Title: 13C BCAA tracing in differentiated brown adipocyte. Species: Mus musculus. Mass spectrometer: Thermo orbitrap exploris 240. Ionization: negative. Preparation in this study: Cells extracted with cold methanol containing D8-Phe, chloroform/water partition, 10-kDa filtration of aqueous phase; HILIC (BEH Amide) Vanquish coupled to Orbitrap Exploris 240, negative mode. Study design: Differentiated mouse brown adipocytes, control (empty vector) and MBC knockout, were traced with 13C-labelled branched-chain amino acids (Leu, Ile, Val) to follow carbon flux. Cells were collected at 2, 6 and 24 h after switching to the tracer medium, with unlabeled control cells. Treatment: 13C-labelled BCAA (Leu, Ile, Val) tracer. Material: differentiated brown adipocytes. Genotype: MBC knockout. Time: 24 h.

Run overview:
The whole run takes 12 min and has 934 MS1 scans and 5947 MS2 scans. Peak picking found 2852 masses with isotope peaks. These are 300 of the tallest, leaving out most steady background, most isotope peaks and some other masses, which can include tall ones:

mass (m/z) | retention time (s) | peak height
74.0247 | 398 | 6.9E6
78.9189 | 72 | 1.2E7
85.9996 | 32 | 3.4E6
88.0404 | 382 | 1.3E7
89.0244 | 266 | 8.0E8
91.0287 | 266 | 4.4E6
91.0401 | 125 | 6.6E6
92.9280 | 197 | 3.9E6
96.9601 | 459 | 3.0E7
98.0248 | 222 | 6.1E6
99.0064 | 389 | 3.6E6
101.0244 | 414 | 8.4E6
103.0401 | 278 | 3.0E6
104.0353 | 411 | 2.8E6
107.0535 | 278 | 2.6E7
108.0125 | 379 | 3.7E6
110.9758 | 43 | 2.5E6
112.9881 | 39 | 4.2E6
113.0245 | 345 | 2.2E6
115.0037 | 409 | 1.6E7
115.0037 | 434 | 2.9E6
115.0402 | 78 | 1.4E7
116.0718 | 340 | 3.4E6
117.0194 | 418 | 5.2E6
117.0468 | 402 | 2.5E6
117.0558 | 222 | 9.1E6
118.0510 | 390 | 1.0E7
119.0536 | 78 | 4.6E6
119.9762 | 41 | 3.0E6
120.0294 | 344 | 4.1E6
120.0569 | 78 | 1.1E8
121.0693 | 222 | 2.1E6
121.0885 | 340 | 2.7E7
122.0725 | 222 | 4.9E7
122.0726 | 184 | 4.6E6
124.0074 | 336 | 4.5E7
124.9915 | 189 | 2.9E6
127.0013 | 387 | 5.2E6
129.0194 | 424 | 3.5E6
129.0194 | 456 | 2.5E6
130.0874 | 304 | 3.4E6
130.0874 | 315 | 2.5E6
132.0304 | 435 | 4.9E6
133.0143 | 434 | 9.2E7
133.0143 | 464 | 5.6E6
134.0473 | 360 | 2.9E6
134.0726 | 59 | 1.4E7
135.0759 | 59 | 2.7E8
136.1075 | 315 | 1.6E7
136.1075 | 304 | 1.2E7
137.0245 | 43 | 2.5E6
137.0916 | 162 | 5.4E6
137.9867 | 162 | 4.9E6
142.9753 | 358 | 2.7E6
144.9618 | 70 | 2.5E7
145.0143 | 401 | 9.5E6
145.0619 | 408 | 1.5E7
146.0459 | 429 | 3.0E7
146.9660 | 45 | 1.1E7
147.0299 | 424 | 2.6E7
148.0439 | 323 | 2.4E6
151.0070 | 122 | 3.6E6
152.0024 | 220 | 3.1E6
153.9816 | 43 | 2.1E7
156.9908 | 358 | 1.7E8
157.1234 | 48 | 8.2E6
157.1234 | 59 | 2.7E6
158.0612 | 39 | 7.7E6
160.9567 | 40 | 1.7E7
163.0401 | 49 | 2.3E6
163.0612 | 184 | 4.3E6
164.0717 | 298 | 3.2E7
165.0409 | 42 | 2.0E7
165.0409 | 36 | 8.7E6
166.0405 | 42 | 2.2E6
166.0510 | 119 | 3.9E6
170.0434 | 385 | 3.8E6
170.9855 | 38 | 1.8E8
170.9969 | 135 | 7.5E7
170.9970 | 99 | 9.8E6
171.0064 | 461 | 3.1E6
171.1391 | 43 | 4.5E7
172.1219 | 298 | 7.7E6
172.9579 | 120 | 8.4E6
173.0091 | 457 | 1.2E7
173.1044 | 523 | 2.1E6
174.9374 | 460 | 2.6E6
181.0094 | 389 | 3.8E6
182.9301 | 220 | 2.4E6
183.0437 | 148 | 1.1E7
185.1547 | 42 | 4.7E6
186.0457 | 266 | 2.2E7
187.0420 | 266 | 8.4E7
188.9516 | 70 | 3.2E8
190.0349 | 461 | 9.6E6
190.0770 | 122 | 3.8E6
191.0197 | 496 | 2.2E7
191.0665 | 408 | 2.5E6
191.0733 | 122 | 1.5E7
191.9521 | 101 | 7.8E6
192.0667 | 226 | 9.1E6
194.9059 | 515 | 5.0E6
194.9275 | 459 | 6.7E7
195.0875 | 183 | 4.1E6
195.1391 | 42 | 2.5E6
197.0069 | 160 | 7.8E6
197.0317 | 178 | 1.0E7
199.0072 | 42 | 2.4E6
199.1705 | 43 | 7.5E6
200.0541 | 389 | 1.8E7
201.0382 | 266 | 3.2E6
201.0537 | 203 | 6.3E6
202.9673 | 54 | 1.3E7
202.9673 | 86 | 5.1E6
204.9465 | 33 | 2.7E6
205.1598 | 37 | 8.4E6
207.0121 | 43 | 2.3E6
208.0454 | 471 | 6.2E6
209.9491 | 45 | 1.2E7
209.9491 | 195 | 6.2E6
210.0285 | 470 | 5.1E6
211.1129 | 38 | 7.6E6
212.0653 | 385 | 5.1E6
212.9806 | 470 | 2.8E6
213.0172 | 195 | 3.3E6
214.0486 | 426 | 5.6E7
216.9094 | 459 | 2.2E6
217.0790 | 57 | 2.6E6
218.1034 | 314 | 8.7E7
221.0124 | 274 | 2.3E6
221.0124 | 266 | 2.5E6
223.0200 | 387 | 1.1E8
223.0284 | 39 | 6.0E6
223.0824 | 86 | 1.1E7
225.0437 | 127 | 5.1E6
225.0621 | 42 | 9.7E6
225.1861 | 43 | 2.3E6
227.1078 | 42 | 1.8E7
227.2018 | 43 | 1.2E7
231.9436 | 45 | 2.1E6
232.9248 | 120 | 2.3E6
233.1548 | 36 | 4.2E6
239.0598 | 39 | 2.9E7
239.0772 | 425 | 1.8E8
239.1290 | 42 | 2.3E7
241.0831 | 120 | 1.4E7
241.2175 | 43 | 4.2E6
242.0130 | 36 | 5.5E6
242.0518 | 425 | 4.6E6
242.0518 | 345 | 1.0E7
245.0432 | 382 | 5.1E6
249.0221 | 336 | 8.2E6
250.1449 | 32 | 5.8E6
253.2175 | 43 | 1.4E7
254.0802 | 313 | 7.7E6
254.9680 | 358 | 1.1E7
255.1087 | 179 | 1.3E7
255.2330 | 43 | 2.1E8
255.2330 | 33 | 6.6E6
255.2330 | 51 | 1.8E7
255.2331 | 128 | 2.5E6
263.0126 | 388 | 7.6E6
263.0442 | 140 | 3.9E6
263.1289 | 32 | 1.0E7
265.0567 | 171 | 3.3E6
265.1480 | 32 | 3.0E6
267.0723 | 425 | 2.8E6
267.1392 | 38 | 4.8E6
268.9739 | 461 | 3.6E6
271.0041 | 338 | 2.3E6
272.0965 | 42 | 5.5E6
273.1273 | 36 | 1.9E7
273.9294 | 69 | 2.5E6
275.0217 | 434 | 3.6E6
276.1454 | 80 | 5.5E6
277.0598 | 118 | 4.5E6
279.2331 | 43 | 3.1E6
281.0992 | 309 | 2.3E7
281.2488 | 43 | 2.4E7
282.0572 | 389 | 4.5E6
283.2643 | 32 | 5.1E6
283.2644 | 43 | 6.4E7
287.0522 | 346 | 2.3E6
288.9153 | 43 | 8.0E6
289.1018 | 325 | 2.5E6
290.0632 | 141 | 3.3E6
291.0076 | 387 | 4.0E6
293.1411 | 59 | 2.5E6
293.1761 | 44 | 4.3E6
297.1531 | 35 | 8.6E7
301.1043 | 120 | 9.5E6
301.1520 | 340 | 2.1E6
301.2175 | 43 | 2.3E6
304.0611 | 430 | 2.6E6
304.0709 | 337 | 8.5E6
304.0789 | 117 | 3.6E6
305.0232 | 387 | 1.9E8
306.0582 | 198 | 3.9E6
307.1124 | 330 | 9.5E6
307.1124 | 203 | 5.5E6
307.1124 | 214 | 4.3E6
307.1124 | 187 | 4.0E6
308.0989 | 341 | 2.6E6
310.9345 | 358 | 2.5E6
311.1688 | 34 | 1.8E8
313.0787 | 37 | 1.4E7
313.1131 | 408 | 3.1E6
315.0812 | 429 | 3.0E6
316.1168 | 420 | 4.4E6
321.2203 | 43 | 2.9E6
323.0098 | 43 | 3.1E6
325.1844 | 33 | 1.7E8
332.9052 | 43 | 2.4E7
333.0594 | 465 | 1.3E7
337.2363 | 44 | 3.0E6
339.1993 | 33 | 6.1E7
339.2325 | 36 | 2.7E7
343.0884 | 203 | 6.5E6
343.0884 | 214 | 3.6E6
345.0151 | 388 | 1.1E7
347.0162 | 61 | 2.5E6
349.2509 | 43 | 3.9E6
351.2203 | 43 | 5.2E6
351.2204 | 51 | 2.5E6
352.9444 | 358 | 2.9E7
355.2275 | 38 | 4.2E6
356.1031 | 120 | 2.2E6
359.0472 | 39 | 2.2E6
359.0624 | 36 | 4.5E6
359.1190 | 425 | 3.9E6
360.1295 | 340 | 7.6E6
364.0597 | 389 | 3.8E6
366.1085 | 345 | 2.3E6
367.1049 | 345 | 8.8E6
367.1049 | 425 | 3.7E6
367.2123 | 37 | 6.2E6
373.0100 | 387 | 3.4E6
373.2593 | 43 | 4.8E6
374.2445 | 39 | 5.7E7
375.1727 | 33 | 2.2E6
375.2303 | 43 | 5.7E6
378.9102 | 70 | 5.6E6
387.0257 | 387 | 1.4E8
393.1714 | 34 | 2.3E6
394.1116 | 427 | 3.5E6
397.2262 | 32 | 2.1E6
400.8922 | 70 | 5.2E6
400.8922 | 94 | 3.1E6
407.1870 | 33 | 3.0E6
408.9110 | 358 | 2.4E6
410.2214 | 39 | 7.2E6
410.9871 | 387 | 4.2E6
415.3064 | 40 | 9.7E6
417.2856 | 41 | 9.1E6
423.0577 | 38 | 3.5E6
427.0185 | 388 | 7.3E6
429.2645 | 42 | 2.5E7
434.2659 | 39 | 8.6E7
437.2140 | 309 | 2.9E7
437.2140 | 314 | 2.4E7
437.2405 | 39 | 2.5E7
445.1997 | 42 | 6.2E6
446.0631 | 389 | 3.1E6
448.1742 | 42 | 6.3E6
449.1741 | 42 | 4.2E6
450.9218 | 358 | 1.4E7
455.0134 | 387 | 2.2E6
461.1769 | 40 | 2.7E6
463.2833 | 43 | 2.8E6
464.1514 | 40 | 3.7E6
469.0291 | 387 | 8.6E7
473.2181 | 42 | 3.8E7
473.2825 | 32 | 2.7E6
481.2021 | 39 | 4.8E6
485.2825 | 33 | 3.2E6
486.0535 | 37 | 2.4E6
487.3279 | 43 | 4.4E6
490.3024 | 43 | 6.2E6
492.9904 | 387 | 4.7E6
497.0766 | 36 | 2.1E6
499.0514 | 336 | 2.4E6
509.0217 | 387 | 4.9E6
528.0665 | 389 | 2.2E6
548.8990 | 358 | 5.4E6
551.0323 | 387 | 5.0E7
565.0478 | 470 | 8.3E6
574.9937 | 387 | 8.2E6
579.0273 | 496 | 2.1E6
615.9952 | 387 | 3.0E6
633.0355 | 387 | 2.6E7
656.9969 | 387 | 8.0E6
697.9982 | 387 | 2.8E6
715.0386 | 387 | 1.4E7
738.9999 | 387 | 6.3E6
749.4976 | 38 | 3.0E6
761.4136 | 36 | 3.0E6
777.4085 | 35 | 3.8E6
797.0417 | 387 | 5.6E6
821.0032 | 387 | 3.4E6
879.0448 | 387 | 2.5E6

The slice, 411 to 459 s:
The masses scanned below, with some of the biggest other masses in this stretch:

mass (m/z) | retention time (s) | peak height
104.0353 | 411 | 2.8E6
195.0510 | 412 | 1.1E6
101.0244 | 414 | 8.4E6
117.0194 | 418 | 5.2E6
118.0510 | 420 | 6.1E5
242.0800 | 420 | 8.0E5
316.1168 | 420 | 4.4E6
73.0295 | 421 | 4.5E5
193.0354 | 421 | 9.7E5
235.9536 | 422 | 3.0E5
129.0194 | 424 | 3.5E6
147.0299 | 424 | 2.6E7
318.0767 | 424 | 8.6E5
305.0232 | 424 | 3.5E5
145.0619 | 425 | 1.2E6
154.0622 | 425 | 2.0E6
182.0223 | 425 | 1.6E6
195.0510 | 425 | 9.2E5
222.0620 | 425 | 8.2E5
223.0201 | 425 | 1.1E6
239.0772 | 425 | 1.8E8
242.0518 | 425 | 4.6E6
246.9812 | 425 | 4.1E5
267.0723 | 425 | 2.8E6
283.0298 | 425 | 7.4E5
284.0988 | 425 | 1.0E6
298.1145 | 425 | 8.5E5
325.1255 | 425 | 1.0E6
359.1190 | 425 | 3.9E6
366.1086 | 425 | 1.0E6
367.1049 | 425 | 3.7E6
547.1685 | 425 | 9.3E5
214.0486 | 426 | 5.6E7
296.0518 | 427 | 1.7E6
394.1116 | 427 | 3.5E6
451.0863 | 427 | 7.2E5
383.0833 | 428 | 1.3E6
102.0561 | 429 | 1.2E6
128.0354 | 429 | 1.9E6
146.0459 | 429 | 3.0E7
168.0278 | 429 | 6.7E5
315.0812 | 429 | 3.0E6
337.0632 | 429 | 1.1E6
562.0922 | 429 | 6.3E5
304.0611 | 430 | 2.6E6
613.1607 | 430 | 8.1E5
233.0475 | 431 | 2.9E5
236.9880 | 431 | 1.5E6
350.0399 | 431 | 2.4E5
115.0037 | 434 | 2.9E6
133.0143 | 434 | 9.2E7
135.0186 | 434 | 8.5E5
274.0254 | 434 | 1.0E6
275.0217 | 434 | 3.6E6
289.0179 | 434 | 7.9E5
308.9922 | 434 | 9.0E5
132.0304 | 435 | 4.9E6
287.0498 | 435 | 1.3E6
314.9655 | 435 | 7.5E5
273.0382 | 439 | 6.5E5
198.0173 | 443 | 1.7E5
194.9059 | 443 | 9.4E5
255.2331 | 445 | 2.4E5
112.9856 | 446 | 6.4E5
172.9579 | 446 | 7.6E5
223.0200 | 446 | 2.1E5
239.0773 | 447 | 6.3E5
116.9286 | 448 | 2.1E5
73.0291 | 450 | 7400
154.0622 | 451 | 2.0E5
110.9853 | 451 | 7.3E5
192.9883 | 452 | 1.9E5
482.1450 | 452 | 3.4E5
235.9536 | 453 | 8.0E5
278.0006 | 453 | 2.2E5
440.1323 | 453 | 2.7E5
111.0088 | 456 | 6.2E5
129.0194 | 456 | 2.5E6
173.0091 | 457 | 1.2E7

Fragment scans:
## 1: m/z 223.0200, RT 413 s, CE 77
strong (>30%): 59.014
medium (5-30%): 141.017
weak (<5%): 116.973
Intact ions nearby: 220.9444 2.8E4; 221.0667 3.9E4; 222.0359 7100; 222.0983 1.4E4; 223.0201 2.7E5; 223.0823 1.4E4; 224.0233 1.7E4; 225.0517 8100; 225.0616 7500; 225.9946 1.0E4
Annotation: Probably not a sample metabolite as such: salt cluster ion, C6H9O6Na2-.

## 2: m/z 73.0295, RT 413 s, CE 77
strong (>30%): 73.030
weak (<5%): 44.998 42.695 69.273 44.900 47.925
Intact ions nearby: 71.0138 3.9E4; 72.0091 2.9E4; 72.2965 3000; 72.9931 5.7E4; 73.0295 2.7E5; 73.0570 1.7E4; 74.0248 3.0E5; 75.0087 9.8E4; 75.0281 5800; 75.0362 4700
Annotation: The ion is C3H5O2-.

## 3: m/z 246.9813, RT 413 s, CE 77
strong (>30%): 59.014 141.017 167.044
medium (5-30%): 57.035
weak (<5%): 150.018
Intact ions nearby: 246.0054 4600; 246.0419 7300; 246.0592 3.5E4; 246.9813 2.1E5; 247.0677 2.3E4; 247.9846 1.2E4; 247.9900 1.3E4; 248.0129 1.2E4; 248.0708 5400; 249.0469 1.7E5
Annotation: No formula scored well. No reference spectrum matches.

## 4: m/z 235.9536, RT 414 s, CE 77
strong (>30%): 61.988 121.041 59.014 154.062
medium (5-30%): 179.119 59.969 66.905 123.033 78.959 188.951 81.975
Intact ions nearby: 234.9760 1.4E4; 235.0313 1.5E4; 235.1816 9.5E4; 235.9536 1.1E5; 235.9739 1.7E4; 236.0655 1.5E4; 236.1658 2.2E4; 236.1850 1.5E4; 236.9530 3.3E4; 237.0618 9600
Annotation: No formula scored well. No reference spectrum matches.

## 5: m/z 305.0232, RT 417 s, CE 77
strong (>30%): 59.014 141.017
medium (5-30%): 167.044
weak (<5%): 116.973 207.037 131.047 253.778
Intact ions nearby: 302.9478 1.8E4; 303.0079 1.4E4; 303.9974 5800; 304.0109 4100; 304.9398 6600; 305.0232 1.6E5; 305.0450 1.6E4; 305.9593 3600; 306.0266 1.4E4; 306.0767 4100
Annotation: Probably not a sample metabolite as such: salt cluster ion, C8H12O8Na3-. This scan alone may not settle the call.

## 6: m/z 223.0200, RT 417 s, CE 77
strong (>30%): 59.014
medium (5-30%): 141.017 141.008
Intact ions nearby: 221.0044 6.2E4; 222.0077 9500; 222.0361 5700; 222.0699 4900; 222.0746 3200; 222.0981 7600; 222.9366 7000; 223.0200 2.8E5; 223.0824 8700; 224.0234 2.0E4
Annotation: Probably not a sample metabolite as such: salt cluster ion, C6H9O6Na2-. This scan alone may not settle the call.

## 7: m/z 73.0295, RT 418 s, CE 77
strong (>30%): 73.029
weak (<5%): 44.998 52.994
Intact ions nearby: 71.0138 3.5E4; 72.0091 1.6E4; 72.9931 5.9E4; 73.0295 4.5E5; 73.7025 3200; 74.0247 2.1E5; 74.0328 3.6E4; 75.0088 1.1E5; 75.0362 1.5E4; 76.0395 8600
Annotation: The ion is C3H5O2-.
Annotated peaks:
- m/z 44.998 CHO2-
- m/z 73.029 C3H5O2- (precursor)
Structure candidates for C3H6O2 [M-H]-, most likely first:
- propionate, CCC(=O)O: 0.10
- Hydroxyacetone, CC(=O)CO: 0.06
- Methyl acetate, COC(C)=O: 0.04
- something else: 0.80

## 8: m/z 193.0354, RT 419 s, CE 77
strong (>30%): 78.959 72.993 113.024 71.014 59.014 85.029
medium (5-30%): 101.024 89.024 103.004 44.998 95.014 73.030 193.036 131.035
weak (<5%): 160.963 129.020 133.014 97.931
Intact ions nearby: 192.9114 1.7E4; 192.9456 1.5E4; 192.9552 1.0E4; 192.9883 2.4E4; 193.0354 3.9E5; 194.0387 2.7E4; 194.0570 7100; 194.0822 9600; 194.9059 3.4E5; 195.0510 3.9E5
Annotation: Tentatively 2,3,4,5-tetrahydroxy-6-oxohexanoic acid, O=CC(O)C(O)C(O)C(O)C(=O)O or a related isomer (C6H10O7, [M-H]-). Class: Organooxygen compounds.
Annotated peaks:
- m/z 44.998 CHO2-
- m/z 59.014 C2H3O2-
- m/z 71.014 C3H3O2-
- m/z 72.993 C2HO3-
- m/z 73.030 C3H5O2-
- m/z 85.029 C4H5O2-
- m/z 89.024 C3H5O3-
- m/z 95.014 C5H3O2-
- m/z 101.024 C4H5O3-
- m/z 103.004 C3H3O4-
- m/z 113.024 C5H5O3-
- m/z 129.020 C5H5O4-
- m/z 131.035 C5H7O4-
- m/z 133.014 C4H5O5-
- m/z 193.036 C6H9O7- (precursor)

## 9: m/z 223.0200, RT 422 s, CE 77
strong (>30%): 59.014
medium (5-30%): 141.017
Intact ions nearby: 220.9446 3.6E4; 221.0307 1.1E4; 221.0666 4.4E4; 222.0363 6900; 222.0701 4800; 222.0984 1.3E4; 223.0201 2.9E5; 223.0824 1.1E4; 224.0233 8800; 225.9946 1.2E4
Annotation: Probably not a sample metabolite as such: salt cluster ion, C6H9O6Na2-.

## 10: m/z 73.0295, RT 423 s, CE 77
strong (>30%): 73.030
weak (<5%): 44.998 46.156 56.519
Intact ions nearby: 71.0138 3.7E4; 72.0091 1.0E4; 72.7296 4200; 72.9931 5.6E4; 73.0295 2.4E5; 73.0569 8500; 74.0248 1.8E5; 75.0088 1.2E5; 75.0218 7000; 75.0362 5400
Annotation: The ion is C3H5O2-. This scan alone may not settle the call.
Annotated peaks:
- m/z 44.998 CHO2-
- m/z 73.030 C3H5O2- (precursor)
Structure candidates for C3H6O2 [M-H]-, most likely first:
- propionate, CCC(=O)O: 0.09
- Hydroxyacetone, CC(=O)CO: 0.05
- Methyl acetate, COC(C)=O: 0.03
- something else: 0.83

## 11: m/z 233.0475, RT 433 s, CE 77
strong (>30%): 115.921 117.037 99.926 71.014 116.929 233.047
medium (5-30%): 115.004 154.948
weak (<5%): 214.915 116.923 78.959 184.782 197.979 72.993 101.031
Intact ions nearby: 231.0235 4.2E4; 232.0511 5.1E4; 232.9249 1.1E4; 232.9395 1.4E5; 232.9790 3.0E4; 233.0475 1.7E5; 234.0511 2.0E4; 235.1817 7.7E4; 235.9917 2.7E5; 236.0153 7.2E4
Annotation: Fragments with one fitting formula: 115.004 C4H3O4-, 71.014 C3H3O2-. No formula scored well. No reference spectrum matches. The spectrum may be mixed.

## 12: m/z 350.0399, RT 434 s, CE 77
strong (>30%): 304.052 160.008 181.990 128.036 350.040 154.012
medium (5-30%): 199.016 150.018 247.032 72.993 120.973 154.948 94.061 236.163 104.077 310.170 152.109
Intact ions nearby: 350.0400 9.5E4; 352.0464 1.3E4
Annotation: Fragments with one fitting formula: 128.036 C5H6NO3-, 72.993 C2HO3-. No formula scored well. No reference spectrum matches.

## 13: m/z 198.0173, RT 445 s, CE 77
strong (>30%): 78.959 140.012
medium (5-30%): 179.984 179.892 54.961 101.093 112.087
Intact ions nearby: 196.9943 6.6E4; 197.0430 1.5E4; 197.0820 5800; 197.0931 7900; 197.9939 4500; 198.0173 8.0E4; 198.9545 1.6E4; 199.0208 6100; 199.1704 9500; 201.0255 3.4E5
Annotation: Formula candidates: C4H9NO6P-, score 0.77. If right, neutral C4H10NO6P, [M-H]-. Assuming C4H9NO6P-: fragments: 140.012 C2H7NO4P-, 78.959 O3P-. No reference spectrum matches.

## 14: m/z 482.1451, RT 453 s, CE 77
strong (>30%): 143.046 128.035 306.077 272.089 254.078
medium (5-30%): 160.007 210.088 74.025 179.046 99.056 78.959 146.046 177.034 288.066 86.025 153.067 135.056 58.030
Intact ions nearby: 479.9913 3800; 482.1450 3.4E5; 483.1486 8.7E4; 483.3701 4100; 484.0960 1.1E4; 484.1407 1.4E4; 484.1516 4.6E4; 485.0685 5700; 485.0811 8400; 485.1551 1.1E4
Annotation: Fragments with one fitting formula: 153.067 C7H9N2O2-, 146.046 C5H8NO4-, 143.046 C5H7N2O3-, 128.035 C5H6NO3-, 99.056 C4H7N2O-, 86.025 C3H4NO2-, 74.025 C2H4NO2-, 58.030 C2H4NO-. Commonly read as 74.025 (glycinate), though other structures fit. Formula candidates: C17H28N3O11S-, score 0.17. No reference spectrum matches.

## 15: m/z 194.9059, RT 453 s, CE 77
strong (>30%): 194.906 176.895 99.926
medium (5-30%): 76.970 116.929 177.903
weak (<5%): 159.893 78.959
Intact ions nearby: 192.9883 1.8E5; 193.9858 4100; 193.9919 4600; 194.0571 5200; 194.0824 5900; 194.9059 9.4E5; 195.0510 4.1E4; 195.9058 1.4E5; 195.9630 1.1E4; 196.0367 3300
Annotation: Reads as inorganic or metal-containing ion.

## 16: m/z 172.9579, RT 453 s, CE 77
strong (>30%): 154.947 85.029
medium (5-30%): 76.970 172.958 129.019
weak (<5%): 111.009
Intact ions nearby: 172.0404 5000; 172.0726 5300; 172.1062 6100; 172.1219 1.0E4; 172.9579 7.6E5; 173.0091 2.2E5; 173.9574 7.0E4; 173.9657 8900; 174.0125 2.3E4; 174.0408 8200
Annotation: Reads as inorganic or metal-containing ion.

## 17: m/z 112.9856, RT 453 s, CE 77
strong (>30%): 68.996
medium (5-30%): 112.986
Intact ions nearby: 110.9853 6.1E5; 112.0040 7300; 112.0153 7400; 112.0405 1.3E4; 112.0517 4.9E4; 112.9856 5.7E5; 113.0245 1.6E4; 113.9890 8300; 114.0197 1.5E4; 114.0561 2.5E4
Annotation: [M-H]- of C2HF3O2, probably Trifluoroacetic acid, O=C(O)C(F)(F)F. Class: Carboxylic acids and derivatives.
Annotated peaks:
- m/z 68.996 CF3-
- m/z 112.986 C2F3O2- (precursor)
Structure candidates for C2HF3O2 [M-H]-, most likely first:
- Trifluoroacetic acid, O=C(O)C(F)(F)F: 0.82
- something else: 0.18

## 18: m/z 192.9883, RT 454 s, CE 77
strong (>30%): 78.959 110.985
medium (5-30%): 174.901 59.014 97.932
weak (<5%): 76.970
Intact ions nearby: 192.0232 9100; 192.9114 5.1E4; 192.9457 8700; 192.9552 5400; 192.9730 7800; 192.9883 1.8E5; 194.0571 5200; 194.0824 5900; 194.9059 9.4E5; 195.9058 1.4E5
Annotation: Reads as inorganic or metal-containing ion.

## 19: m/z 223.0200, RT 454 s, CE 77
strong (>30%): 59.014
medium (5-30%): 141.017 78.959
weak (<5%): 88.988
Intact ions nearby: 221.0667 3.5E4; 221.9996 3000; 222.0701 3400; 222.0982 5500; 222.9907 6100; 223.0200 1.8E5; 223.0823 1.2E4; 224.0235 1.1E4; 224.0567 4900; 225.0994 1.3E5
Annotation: Probably not a sample metabolite as such: salt cluster ion, C6H9O6Na2-.

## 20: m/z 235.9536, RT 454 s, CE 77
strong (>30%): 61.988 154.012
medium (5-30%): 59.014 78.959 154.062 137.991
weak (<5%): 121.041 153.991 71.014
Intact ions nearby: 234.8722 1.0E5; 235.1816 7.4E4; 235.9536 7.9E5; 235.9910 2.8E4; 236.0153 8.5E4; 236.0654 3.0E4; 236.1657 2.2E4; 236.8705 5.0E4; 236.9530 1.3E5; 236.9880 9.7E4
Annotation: No formula scored well. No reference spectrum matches.

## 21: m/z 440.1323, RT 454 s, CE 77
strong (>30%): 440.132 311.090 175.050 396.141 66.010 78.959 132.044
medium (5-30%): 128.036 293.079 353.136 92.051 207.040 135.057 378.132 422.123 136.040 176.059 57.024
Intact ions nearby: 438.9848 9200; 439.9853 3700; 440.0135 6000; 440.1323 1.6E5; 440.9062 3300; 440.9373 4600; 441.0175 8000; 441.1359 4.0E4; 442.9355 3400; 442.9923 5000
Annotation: [M-H]- of C19H19N7O6, probably folic acid, Nc1nc(=O)c2nc(CNc3ccc(C(=O)NC(CCC(=O)O)C(=O)O)cc3)cnc2[nH]1. Class: Carboxylic acids and derivatives.
Annotated peaks:
- m/z 92.051 C6H6N-
- m/z 128.036 C5H6NO3-
- m/z 132.044 C6H4N4-•
- m/z 135.057 C7H7N2O-
- m/z 136.040 C7H6NO2-
- m/z 176.059 C7H6N5O- from *Cc1cnc2[nH]c(N)nc(=O)c2n1
- m/z 207.040 C7H5N5O3-•
- m/z 293.079 C14H9N6O2- from *C(=O)c1ccc(NCc2cnc3[nH]c(N)nc(=O)c3n2)cc1
- m/z 311.090 C14H11N6O3-
- m/z 353.136 C17H17N6O3-
- m/z 378.132 C18H16N7O3-
- m/z 422.123 C19H16N7O5-
- m/z 440.132 C19H18N7O6- (precursor)
Structure candidates for C19H19N7O6 [M-H]-, most likely first:
- folic acid, Nc1nc(=O)c2nc(CNc3ccc(C(=O)NC(CCC(=O)O)C(=O)O)cc3)cnc2[nH]1: 0.77
- Nc1nc2ncc(CNc3ccc(C(=O)C(CC(N)C(=O)O)C(=O)O)cc3)nc2c(=O)[nH]1: 0.09
- Nc1nc2nc(CNc3ccc(C(=O)NC(CCC(=O)O)C(=O)O)cc3)cnc2c(=O)[nH]1: 0.03
- something else: 0.11

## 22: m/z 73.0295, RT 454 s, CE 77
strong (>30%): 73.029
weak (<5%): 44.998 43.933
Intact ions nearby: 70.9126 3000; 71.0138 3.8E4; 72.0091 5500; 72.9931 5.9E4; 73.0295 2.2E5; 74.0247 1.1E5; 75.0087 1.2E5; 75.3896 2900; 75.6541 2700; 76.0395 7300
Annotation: The ion is C3H5O2-.
Annotated peaks:
- m/z 44.998 CHO2-
- m/z 73.029 C3H5O2- (precursor)
Structure candidates for C3H6O2 [M-H]-, most likely first:
- propionate, CCC(=O)O: 0.10
- Hydroxyacetone, CC(=O)CO: 0.05
- Methyl acetate, COC(C)=O: 0.03
- something else: 0.82

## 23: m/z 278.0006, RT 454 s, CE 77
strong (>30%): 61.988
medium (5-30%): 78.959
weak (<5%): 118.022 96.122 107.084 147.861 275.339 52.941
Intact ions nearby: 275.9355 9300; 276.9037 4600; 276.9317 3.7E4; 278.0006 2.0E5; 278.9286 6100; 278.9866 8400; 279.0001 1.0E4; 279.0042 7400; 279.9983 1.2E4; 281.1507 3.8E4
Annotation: Formula candidates: C7H9N3O5PS-, score 0.21. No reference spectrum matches.

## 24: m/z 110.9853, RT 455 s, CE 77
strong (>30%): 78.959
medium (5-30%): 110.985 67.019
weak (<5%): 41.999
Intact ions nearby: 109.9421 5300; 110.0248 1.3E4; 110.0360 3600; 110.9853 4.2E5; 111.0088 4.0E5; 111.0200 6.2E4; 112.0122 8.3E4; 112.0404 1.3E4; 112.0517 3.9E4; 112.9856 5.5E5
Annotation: [M-H]- of CH5O4P, probably Methyl dihydrogen phosphate, COP(=O)(O)O. Class: Organic phosphoric acids and derivatives. The spectrum may be mixed.
Annotated peaks:
- m/z 78.959 O3P- metaphosphate
- m/z 110.985 CH4O4P- (precursor)
Structure candidates for CH5O4P [M-H]-, most likely first:
- Methyl dihydrogen phosphate, COP(=O)(O)O: 0.80
- something else: 0.20

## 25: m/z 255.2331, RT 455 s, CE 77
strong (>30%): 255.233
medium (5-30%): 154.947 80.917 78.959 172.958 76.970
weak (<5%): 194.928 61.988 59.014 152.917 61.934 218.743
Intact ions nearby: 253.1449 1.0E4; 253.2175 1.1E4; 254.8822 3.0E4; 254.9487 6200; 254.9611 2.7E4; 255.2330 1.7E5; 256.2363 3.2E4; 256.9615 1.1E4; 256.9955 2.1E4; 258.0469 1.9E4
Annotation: The ion is C16H31O2-.

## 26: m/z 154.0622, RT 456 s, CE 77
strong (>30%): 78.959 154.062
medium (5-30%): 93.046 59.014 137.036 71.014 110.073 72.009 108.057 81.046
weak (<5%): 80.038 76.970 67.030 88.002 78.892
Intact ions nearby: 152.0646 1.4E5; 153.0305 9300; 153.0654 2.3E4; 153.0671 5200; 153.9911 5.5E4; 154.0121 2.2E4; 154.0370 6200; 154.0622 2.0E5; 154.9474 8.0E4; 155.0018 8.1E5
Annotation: The ion is C6H8N3O2-.

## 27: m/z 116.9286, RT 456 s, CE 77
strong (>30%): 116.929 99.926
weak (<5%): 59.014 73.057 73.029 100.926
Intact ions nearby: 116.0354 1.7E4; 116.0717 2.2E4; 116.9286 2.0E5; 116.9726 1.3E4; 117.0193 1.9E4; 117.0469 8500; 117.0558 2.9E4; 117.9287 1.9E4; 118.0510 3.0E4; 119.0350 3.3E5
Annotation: No formula scored well. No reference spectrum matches.

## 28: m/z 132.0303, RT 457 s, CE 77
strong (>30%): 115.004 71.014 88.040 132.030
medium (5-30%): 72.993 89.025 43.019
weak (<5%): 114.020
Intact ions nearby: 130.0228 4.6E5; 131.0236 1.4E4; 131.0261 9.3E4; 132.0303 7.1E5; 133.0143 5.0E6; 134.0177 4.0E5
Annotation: [M-H]- of C4H7NO4, probably Aspartic acid, NC(CC(=O)O)C(=O)O. Class: Carboxylic acids and derivatives. This scan alone may not settle the call.
Annotated peaks:
- m/z 43.019 C2H3O-
- m/z 71.014 C3H3O2-
- m/z 72.993 C2HO3-
- m/z 88.040 C3H6NO2-
- m/z 89.025 C3H5O3-
- m/z 115.004 C4H3O4-
- m/z 132.030 C4H6NO4- (precursor)
Structure candidates for C4H7NO4 [M-H]-, most likely first:
- Aspartic acid, NC(CC(=O)O)C(=O)O: 0.88
- something else: 0.12

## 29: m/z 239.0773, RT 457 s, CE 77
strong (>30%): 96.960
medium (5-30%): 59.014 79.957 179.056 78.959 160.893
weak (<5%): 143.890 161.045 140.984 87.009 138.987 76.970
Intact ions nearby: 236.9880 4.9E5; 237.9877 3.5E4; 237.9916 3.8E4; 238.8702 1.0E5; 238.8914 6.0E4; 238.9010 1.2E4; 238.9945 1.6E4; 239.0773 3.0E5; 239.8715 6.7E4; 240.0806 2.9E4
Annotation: The ion is C8H15O8-. Some main peaks are unassigned, so the spectrum may be mixed.

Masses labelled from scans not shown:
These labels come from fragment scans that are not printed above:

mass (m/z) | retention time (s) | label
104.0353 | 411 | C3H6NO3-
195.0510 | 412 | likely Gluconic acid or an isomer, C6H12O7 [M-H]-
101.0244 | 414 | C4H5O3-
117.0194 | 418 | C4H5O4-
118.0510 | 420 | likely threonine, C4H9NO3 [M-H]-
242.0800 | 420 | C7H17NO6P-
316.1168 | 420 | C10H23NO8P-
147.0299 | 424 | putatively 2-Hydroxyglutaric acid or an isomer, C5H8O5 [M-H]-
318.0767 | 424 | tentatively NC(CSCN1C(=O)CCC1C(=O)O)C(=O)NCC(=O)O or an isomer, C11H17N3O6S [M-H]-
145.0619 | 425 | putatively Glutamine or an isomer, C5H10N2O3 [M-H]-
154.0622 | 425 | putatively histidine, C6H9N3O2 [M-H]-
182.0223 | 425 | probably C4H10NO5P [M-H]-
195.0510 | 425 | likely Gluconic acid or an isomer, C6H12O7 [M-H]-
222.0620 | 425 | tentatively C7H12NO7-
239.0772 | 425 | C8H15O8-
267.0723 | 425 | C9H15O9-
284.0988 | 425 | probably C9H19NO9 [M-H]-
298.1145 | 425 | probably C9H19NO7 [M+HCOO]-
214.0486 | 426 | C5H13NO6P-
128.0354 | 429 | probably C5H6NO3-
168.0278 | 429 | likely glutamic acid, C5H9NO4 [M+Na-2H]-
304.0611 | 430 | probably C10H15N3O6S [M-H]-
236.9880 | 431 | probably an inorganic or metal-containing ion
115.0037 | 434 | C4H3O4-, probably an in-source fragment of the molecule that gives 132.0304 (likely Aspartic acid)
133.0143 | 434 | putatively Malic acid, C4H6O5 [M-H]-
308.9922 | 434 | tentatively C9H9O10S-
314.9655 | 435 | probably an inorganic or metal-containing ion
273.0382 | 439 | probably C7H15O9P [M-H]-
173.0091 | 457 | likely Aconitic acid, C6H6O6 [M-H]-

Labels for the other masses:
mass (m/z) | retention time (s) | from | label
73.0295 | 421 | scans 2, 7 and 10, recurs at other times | probably C3H5O2- (perhaps background, or a peak's tail)
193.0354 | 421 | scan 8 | tentatively 2,3,4,5-tetrahydroxy-6-oxohexanoic acid or an isomer, C6H10O7 [M-H]-
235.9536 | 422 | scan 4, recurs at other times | unassigned (perhaps background, or a peak's tail)
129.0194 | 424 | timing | probably [M-H-H2O]- of the molecule that gives 147.0299 (putatively 2-Hydroxyglutaric acid or an isomer)
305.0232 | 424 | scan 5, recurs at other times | probably a salt cluster ion (perhaps background, or a peak's tail)
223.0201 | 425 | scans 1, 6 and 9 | probably a salt cluster ion
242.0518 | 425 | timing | probably [M+NO3]- of the molecule that gives 239.0772 (C6H12O6)
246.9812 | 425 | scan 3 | unassigned
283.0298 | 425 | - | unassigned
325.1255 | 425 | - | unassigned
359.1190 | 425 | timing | probably [2M-H]- of the molecule that gives 239.0772 (C6H12O6)
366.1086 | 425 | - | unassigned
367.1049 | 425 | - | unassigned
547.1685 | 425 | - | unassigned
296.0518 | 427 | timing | probably [M-H+CH3COONa]- of the molecule that gives 214.0486 (C5H14NO6P)
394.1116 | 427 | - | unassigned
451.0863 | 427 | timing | probably [2M+Na-2H]- of the molecule that gives 214.0486 (C5H14NO6P)
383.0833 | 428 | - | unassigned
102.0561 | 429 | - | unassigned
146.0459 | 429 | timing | probably [M-H]- of the molecule that gives 168.0278 (likely glutamic acid)
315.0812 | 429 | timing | probably [2M+Na-2H]- of the molecule that gives 168.0278 (likely glutamic acid)
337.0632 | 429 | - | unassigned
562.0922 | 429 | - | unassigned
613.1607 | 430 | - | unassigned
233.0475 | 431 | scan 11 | unassigned
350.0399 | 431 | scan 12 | unassigned
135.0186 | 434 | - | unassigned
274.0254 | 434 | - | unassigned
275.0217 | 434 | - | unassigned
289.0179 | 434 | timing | probably [2M+Na-2H]- of the molecule that gives 133.0143 (putatively Malic acid)
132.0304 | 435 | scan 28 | likely Aspartic acid, C4H7NO4 [M-H]-
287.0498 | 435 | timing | probably [2M+Na-2H]- of the molecule that gives 132.0304 (likely Aspartic acid)
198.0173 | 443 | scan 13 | unassigned
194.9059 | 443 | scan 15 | probably an inorganic or metal-containing ion
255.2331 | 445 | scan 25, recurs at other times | probably C16H31O2- (perhaps background, or a peak's tail)
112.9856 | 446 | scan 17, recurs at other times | likely Trifluoroacetic acid, C2HF3O2 [M-H]-, usually a lab contaminant (perhaps background, or a peak's tail)
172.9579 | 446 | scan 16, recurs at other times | probably an inorganic or metal-containing ion (perhaps background, or a peak's tail)
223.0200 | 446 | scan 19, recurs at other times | probably a salt cluster ion (perhaps background, or a peak's tail)
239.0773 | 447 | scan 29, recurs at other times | probably C8H15O8- (the spectrum may be mixed) (perhaps background, or a peak's tail)
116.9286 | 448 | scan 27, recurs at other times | unassigned (perhaps background, or a peak's tail)
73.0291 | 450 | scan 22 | C3H5O2-
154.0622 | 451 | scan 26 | probably C6H8N3O2-
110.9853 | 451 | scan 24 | likely Methyl dihydrogen phosphate, CH5O4P [M-H]- (the spectrum may be mixed)
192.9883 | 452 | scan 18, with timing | probably [M-H+CH3COONa]- of the molecule that gives 110.9853 (likely Methyl dihydrogen phosphate)
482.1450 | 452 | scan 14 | unassigned
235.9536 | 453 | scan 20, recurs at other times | unassigned (perhaps background, or a peak's tail)
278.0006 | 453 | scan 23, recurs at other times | unassigned (perhaps background, or a peak's tail)
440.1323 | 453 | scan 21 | likely folic acid, C19H19N7O6 [M-H]-
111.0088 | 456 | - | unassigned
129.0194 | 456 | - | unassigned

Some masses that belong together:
- At 424 s, 2 masses probably come from one molecule, putatively 2-Hydroxyglutaric acid or an isomer (C5H8O5): 147.0299 [M-H]- and 129.0194 [M-H-H2O]-.
- At 425 s, 3 masses probably come from one molecule, C6H12O6: 239.0772 [M+CH3COO]-, 242.0518 [M+NO3]- and 359.1190 [2M-H]-.
- At 426 s, 3 masses probably come from one molecule, C5H14NO6P: 214.0486 [M-H]-, 296.0518 [M-H+CH3COONa]- and 451.0863 [2M+Na-2H]-.
- At 429 s, 3 masses probably come from one molecule, likely glutamic acid (C5H9NO4): 168.0278 [M+Na-2H]-, 146.0459 [M-H]- and 315.0812 [2M+Na-2H]-.
- At 434 s, 2 masses probably come from one molecule, putatively Malic acid (C4H6O5): 133.0143 [M-H]- and 289.0179 [2M+Na-2H]-.
- At 435 s, 3 masses probably come from one molecule, likely Aspartic acid (C4H7NO4): 132.0304 [M-H]-, 287.0498 [2M+Na-2H]- and 115.0037 fragment.
- At 451 s, 2 masses probably come from one molecule, likely Methyl dihydrogen phosphate (CH5O4P): 110.9853 [M-H]- and 192.9883 [M-H+CH3COONa]-.